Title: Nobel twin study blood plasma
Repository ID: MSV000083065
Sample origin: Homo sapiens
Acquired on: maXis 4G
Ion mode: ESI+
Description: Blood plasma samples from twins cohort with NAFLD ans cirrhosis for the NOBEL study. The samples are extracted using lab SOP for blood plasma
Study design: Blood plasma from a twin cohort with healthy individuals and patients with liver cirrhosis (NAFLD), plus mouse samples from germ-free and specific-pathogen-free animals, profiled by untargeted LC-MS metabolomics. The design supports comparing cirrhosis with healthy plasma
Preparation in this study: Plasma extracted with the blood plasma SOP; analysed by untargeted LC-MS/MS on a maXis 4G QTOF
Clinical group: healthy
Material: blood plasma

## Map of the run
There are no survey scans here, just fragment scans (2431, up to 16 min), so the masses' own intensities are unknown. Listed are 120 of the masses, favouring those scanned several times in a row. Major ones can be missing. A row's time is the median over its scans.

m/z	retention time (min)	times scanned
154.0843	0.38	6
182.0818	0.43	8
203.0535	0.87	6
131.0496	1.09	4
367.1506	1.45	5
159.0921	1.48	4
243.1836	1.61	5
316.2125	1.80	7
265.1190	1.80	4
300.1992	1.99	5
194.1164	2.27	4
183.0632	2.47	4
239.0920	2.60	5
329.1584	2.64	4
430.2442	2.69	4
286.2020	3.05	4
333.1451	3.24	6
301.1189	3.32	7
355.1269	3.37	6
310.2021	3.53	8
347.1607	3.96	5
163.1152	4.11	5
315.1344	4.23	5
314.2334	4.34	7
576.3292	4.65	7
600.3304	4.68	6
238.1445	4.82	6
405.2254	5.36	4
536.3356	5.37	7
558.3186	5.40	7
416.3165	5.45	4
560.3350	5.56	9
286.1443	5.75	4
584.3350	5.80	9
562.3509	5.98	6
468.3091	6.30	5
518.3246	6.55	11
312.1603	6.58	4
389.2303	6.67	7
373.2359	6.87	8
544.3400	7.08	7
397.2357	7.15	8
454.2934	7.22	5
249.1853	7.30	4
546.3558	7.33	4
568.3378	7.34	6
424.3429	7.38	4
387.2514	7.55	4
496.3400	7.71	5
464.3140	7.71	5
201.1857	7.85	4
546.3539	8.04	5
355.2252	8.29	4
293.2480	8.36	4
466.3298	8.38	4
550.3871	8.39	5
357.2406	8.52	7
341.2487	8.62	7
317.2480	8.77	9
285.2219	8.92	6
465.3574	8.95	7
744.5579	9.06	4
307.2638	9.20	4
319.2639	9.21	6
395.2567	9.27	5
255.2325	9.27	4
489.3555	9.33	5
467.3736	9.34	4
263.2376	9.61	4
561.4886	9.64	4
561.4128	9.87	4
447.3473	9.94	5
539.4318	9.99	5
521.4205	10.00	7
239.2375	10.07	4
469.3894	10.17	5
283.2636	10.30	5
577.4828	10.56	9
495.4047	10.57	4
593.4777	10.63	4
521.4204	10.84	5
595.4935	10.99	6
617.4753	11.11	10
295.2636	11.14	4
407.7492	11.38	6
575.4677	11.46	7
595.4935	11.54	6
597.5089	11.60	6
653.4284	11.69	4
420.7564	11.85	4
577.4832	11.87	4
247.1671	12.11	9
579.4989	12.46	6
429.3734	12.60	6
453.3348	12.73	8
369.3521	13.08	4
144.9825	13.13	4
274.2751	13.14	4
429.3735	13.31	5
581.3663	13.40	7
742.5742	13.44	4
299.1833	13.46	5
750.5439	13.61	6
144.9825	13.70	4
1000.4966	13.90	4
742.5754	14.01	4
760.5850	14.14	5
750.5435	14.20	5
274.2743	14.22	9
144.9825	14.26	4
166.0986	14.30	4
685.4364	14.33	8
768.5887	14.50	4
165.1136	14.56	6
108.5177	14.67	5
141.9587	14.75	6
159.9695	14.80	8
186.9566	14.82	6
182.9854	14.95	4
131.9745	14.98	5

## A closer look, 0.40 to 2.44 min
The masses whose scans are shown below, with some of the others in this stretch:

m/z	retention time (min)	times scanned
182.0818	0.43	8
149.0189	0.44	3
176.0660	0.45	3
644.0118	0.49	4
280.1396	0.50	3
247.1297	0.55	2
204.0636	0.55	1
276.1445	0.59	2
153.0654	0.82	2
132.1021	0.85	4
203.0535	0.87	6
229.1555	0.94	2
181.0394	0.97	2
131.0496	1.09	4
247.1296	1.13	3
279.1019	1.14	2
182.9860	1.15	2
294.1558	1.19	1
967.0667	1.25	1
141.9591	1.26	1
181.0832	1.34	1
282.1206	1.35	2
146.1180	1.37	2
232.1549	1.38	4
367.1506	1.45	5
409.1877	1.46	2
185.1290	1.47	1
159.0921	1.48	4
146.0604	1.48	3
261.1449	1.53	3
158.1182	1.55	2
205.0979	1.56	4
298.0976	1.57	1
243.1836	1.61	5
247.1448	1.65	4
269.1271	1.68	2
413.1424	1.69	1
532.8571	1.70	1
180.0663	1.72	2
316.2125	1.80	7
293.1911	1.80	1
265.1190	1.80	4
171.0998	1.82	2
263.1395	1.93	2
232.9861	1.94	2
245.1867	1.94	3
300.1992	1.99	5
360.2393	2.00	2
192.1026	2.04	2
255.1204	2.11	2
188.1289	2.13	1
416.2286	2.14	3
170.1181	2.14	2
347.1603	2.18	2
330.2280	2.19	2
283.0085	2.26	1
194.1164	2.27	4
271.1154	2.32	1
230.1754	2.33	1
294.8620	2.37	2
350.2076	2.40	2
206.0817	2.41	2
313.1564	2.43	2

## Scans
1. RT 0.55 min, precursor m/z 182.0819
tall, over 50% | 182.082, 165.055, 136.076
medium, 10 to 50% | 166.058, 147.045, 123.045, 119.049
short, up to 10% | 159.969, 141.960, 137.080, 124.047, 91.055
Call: [M+H]+ of Tyrosine (C9H11NO3); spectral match. NC(Cc1ccc(O)cc1)C(=O)O.
Peaks:
119.049 C8H7O+ loss of CH5NO2
123.045 C7H7O2+ loss of C2H5NO
136.076 C8H10NO+ loss of CH2O2
147.045 C9H7O2+ loss of H2O + NH3
165.055 C9H9O3+ loss of NH3
182.082 precursor

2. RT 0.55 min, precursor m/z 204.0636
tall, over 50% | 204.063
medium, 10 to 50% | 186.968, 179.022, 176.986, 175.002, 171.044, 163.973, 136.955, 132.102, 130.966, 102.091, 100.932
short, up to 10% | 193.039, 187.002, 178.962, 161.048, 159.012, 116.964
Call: Composition C9H11NNaO3+; not identified further. This ion alone may not settle the call.

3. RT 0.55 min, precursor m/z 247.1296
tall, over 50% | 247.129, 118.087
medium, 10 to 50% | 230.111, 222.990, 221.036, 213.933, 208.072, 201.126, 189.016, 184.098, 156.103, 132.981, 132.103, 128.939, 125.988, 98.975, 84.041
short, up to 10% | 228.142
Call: Best ion formula, uncertain: C10H19N2O5+.

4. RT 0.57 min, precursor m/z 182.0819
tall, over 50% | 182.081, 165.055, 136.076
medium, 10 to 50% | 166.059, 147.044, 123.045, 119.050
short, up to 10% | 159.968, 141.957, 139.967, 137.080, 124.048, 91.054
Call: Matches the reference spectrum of Tyrosine. Formula C9H11NO3, ion [M+H]+, structure NC(Cc1ccc(O)cc1)C(=O)O. (Organic acids and derivatives > Carboxylic acids and derivatives).
Peaks:
91.054 C7H7+ loss of C2H5NO3
119.050 C8H7O+ loss of CH5NO2
123.045 C7H7O2+ loss of C2H5NO
136.076 C8H10NO+ loss of CH2O2
147.044 C9H7O2+ loss of H2O + NH3
165.055 C9H9O3+ loss of NH3
182.081 precursor

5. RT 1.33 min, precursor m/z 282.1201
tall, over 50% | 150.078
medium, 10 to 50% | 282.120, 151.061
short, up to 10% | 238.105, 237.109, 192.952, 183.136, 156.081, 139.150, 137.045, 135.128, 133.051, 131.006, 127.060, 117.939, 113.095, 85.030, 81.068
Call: Composition C11H16N5O4+; not identified further. (p = 1.00). Likely class: Purine nucleosides.
Peaks:
133.051 C6H5N4+
150.078 C6H8N5+
151.061 C6H7N4O+
282.120 precursor

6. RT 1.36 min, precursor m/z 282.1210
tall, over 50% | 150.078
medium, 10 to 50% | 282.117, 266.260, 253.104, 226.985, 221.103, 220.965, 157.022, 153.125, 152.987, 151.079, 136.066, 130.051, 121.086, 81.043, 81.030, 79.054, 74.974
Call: Best ion formula, uncertain: C11H16N5O4+. This scan alone may not settle the call.

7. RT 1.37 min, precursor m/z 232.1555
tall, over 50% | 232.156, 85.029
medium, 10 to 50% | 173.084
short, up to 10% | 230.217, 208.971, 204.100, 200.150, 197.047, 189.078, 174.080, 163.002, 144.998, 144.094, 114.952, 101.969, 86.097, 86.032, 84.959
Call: Composition C11H22NO4+; not identified further. (p = 0.92).
Peaks:
85.029 C4H5O2+
86.097 C5H12N+
232.156 precursor

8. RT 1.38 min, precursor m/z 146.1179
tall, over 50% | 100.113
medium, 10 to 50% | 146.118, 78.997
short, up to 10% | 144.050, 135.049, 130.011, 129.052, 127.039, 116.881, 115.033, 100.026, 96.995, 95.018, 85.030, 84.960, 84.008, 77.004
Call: Composition C7H16NO2+; not identified further. (p = 0.97).
Peaks:
100.113 C6H14N+ loss of CH2O2
146.118 precursor

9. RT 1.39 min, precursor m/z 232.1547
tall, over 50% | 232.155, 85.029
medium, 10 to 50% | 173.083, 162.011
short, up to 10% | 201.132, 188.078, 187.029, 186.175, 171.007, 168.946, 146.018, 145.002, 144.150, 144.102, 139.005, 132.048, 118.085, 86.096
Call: Level 3: CAR 4:0 | C11H21NO4 | [M+H]+.
Peaks:
85.029 C4H5O2+
86.096 C5H12N+
144.102 C7H14NO2+ loss of C4H8O2
232.155 precursor

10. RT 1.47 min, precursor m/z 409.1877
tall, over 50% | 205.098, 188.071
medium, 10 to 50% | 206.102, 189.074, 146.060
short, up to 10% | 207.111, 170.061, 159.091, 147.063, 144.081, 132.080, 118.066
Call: Composition C22H25N4O4+; not identified further. (p = 0.99). Likely class: Indoles and derivatives.
Peaks:
144.081 C10H10N+
146.060 C9H8NO+
159.091 C10H11N2+
188.071 C11H10NO2+
205.098 C11H13N2O2+

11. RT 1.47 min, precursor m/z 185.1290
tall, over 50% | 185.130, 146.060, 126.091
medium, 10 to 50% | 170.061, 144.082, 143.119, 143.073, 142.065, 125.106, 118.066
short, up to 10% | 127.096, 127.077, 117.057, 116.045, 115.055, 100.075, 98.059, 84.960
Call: Tentatively N-[3-(2-oxopyrrolidin-1-yl)propyl]acetamide, CC(=O)NCCCN1CCCC1=O (C9H16N2O2, [M+H]+).

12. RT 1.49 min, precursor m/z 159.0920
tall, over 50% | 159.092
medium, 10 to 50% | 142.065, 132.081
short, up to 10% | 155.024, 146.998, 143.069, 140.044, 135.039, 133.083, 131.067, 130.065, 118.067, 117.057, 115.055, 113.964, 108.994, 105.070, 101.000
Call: Ion C10H11N2+, likely [M+H]+ of C10H10N2; structure open. (p = 0.91). Likely class: Indoles and derivatives.
Chance of each structure for C10H10N2 [M+H]+:
1,2,3,4-tetrahydropyrrolo[2,3-b]indole, c1ccc2c3c([nH]c2c1)NCC3, p=0.31
3-(aziridin-2-yl)-1H-indole, c1ccc2c(C3CN3)c[nH]c2c1, p=0.10
2-(1H-indol-3-yl)ethanimine, N=CCc1c[nH]c2ccccc12, p=0.06
not listed, p=0.53
Peaks:
115.055 C9H7+ loss of CH4N2
117.057 C8H7N+•
130.065 C9H8N+ loss of CH3N
132.081 C9H10N+ loss of HCN
142.065 C10H8N+ loss of NH3
159.092 precursor

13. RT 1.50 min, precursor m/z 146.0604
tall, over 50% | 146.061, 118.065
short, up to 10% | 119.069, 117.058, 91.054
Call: Composition C9H8NO+; not identified further. Possibly formed in the source. (p = 1.00).
Peaks:
91.054 C7H7+ loss of C2HNO
118.065 C8H8N+ loss of CO
146.061 precursor

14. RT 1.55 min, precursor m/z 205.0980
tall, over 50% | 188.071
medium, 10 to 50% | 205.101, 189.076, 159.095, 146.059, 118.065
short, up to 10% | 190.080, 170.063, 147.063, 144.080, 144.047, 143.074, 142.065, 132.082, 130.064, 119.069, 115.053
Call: [M+H]+ of Tryptophan (C11H12N2O2); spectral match. C(c1c[nH]c2ccccc12)C(N)C(=O)O Ambiguous: O=C(O)CNCc1c[nH]c2ccccc12 fits too. (Organoheterocyclic compounds > Indoles and derivatives).
Peaks:
118.065 C8H8N+ loss of C3H5NO2
132.082 C9H10N+ loss of C2H3NO2
142.065 C10H8N+ loss of CH5NO2
188.071 C11H10NO2+ loss of NH3

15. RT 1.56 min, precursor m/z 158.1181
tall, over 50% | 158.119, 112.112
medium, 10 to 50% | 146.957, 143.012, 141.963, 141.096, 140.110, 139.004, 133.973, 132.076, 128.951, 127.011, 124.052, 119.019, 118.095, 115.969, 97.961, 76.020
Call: Composition C8H16NO2+; not identified further.

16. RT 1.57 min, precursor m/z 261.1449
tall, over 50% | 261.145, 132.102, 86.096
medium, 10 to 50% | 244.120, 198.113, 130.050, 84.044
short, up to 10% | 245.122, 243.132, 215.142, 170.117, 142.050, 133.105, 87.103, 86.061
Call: Putatively gamma-Glutamylleucine (C11H20N2O5, [M+H]+): CC(C)CC(N=C(O)CCC(N)C(=O)O)C(=O)O Isomers are not excluded. Belongs to Organic acids and derivatives > Carboxylic acids and derivatives.
Peaks:
84.044 C4H6NO+
86.096 C5H12N+
130.050 C5H8NO3+
132.102 C6H14NO2+
142.050 C6H8NO3+
170.117 C9H16NO2+ loss of C2H5NO3
198.113 C10H16NO3+ loss of CH5NO2
261.145 precursor

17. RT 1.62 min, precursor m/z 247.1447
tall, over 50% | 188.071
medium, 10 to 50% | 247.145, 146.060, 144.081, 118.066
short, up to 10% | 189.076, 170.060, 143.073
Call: Composition C14H19N2O2+; not identified further. (p = 1.00).
Peaks:
118.066 C8H8N+
144.081 C10H10N+
146.060 C9H8NO+
170.060 C11H8NO+
188.071 C11H10NO2+ loss of C3H9N
247.145 precursor

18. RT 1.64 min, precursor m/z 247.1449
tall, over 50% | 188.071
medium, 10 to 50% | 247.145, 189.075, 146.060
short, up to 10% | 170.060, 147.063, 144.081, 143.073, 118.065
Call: Composition C14H19N2O2+; not identified further. (p = 1.00).
Peaks:
118.065 C8H8N+
144.081 C10H10N+
146.060 C9H8NO+
188.071 C11H10NO2+ loss of C3H9N
247.145 precursor

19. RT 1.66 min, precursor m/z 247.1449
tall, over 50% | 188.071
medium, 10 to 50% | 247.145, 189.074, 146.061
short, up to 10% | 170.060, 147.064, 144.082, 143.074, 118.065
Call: Composition C14H19N2O2+; not identified further. (p = 1.00). Likely class: Carboxylic acids and derivatives.
Peaks:
118.065 C8H8N+
144.082 C10H10N+
146.061 C9H8NO+
170.060 C11H8NO+
188.071 C11H10NO2+ loss of C3H9N
247.145 precursor

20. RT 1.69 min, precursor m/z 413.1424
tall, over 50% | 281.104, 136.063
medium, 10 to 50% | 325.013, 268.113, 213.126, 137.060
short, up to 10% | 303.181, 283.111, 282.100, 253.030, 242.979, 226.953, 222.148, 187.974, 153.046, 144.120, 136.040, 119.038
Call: Tentatively N6-Threonylcarbamoyladenosine, CC(O)C(NC(=O)Nc1ncnc2c1ncn2C1OC(CO)C(O)C1O)C(=O)O (C15H20N6O8, [M+H]+). (p = 0.55). Likely class: Purine nucleosides.
Chance of each structure for C15H20N6O8 [M+H]+:
N6-Threonylcarbamoyladenosine, CC(O)C(NC(=O)Nc1ncnc2c1ncn2C1OC(CO)C(O)C1O)C(=O)O, p=0.55
not listed, p=0.45
Peaks:
136.040 C7H6NO2+
136.063 C5H6N5+
137.060 C8H9O2+
213.126 C13H15N3+•
282.100 C14H12N5O2+

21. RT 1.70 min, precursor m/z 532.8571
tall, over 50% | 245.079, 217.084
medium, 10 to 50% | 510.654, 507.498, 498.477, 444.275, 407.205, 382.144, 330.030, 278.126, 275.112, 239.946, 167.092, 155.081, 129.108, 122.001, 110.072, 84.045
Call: By mass alone: 84.045 C4H6NO+. Commonly read as 84.045 (glutamate or glutamine fragment), though other structures fit.

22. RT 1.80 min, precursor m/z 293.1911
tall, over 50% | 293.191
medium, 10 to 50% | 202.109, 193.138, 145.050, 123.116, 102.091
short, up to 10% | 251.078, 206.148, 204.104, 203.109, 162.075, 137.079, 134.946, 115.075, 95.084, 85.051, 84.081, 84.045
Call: By mass alone: 123.116 C9H15+, 84.081 C5H10N+. Commonly read as 84.081 (lysine or pipecolate immonium), though other structures fit.

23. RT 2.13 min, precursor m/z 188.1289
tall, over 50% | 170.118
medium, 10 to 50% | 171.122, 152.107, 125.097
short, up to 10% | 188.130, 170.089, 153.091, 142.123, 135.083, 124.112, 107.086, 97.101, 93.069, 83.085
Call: Level 3: related to the [M+H]+ ion of Azelaic acid, O=C(O)CCCCCCCC(=O)O, with +HN -O (-0.9840 Da). That gives C9H17NO3 ([M+H]+). The scaffold is a hypothesis.
Peaks:
83.085 C6H11+
97.101 C7H13+ loss of C2H5NO3
107.086 C8H11+
124.112 C8H14N+ loss of CH2O2 + H2O
125.097 C8H13O+ loss of CH5NO2
142.123 C8H16NO+ loss of CH2O2
152.107 C9H14NO+ loss of 2 H2O
153.091 C9H13O2+ loss of H2O + NH3
170.118 C9H16NO2+ loss of H2O
188.130 precursor

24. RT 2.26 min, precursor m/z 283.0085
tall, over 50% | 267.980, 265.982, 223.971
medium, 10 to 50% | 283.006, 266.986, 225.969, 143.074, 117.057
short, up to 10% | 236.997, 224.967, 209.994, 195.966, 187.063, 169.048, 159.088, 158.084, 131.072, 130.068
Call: Ion C11H12BrN2O2+, likely [M+H]+ of C11H11BrN2O2; structure open. (p = 0.94).
Chance of each structure for C11H11BrN2O2 [M+H]+:
5-Bromo-tryptophan, NC(Cc1c[nH]c2ccc(Br)cc12)C(=O)O, p=0.11
2-amino-3-(6-bromo-1H-indol-3-yl)propanoic acid, NC(Cc1c[nH]c2cc(Br)ccc12)C(=O)O, p=0.11
not listed, p=0.78
Peaks:
117.057 C8H7N+•
143.074 C10H9N+•
223.971 C9H7BrNO+ loss of C2H5NO
224.967 C8H6BrN2O+ loss of C3H6O
265.982 C11H9BrNO2+ loss of NH3
283.006 precursor

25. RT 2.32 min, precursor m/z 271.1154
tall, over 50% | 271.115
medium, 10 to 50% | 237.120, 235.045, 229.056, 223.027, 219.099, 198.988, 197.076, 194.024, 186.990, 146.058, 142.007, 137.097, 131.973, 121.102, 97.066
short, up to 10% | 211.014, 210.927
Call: By mass alone: 121.102 C9H13+.

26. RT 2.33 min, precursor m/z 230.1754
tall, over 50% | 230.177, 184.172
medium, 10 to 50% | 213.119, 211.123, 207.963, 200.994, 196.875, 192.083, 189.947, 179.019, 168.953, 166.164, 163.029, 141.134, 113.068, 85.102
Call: Best ion formula, uncertain: C12H24NO3+.

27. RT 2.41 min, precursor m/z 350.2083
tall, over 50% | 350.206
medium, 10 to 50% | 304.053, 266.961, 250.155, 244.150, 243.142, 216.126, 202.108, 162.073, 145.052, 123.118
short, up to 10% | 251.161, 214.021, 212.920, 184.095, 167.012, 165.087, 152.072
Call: Not annotated.

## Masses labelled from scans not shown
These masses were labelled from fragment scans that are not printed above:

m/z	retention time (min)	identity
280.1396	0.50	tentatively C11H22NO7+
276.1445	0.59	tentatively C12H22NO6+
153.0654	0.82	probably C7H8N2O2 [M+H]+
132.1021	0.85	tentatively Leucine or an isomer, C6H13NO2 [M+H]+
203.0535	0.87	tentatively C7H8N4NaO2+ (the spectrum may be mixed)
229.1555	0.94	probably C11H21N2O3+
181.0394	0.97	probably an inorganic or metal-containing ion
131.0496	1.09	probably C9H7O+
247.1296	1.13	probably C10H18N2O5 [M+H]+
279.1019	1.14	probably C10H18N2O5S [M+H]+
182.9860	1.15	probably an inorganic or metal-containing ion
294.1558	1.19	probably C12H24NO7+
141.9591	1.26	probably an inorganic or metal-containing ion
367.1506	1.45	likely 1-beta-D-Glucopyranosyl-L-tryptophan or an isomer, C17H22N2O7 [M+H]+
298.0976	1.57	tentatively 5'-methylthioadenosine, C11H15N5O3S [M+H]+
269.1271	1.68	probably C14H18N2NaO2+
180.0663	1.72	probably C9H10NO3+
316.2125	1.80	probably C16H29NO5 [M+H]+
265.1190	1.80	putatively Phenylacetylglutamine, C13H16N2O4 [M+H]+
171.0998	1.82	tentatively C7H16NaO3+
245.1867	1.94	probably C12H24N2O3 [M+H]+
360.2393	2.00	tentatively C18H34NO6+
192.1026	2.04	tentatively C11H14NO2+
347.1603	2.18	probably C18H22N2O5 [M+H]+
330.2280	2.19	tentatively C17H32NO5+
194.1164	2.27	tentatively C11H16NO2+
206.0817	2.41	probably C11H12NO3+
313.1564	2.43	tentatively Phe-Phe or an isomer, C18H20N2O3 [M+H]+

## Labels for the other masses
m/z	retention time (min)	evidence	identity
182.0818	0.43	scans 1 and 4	putatively Tyrosine, C9H11NO3 [M+H]+
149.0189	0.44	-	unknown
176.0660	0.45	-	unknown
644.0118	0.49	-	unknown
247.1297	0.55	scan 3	tentatively C10H19N2O5+
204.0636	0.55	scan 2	probably C9H11NNaO3+
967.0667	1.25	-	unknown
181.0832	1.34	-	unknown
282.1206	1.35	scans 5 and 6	C11H16N5O4+
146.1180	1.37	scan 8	C7H16NO2+
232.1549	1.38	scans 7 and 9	CAR 4:0, C11H21NO4 [M+H]+
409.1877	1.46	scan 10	C22H25N4O4+
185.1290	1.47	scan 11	tentatively N-[3-(2-oxopyrrolidin-1-yl)propyl]acetamide, C9H16N2O2 [M+H]+
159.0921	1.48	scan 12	probably C10H10N2 [M+H]+
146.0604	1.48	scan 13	C9H8NO+
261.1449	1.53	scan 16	putatively gamma-Glutamylleucine or an isomer, C11H20N2O5 [M+H]+
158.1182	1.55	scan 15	probably C8H16NO2+
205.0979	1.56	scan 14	putatively Tryptophan or an isomer, C11H12N2O2 [M+H]+
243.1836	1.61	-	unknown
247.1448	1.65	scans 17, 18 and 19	C14H19N2O2+
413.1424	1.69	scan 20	tentatively N6-Threonylcarbamoyladenosine, C15H20N6O8 [M+H]+
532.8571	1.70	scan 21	unknown
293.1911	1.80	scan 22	unknown
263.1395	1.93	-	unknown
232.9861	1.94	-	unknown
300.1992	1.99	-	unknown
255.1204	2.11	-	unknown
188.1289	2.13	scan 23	probably C9H17NO3 [M+H]+
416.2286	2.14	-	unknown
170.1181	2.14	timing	probably [M+H-H2O]+ of the molecule that gives 188.1289 (C9H17NO3)
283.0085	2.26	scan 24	probably C11H11BrN2O2 [M+H]+
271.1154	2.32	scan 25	unknown
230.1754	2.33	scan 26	tentatively C12H24NO3+
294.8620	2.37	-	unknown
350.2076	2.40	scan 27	unknown

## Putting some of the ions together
- At 2.13 min, 2 masses probably come from one molecule, C9H17NO3: 188.1289 [M+H]+ and 170.1181 [M+H-H2O]+.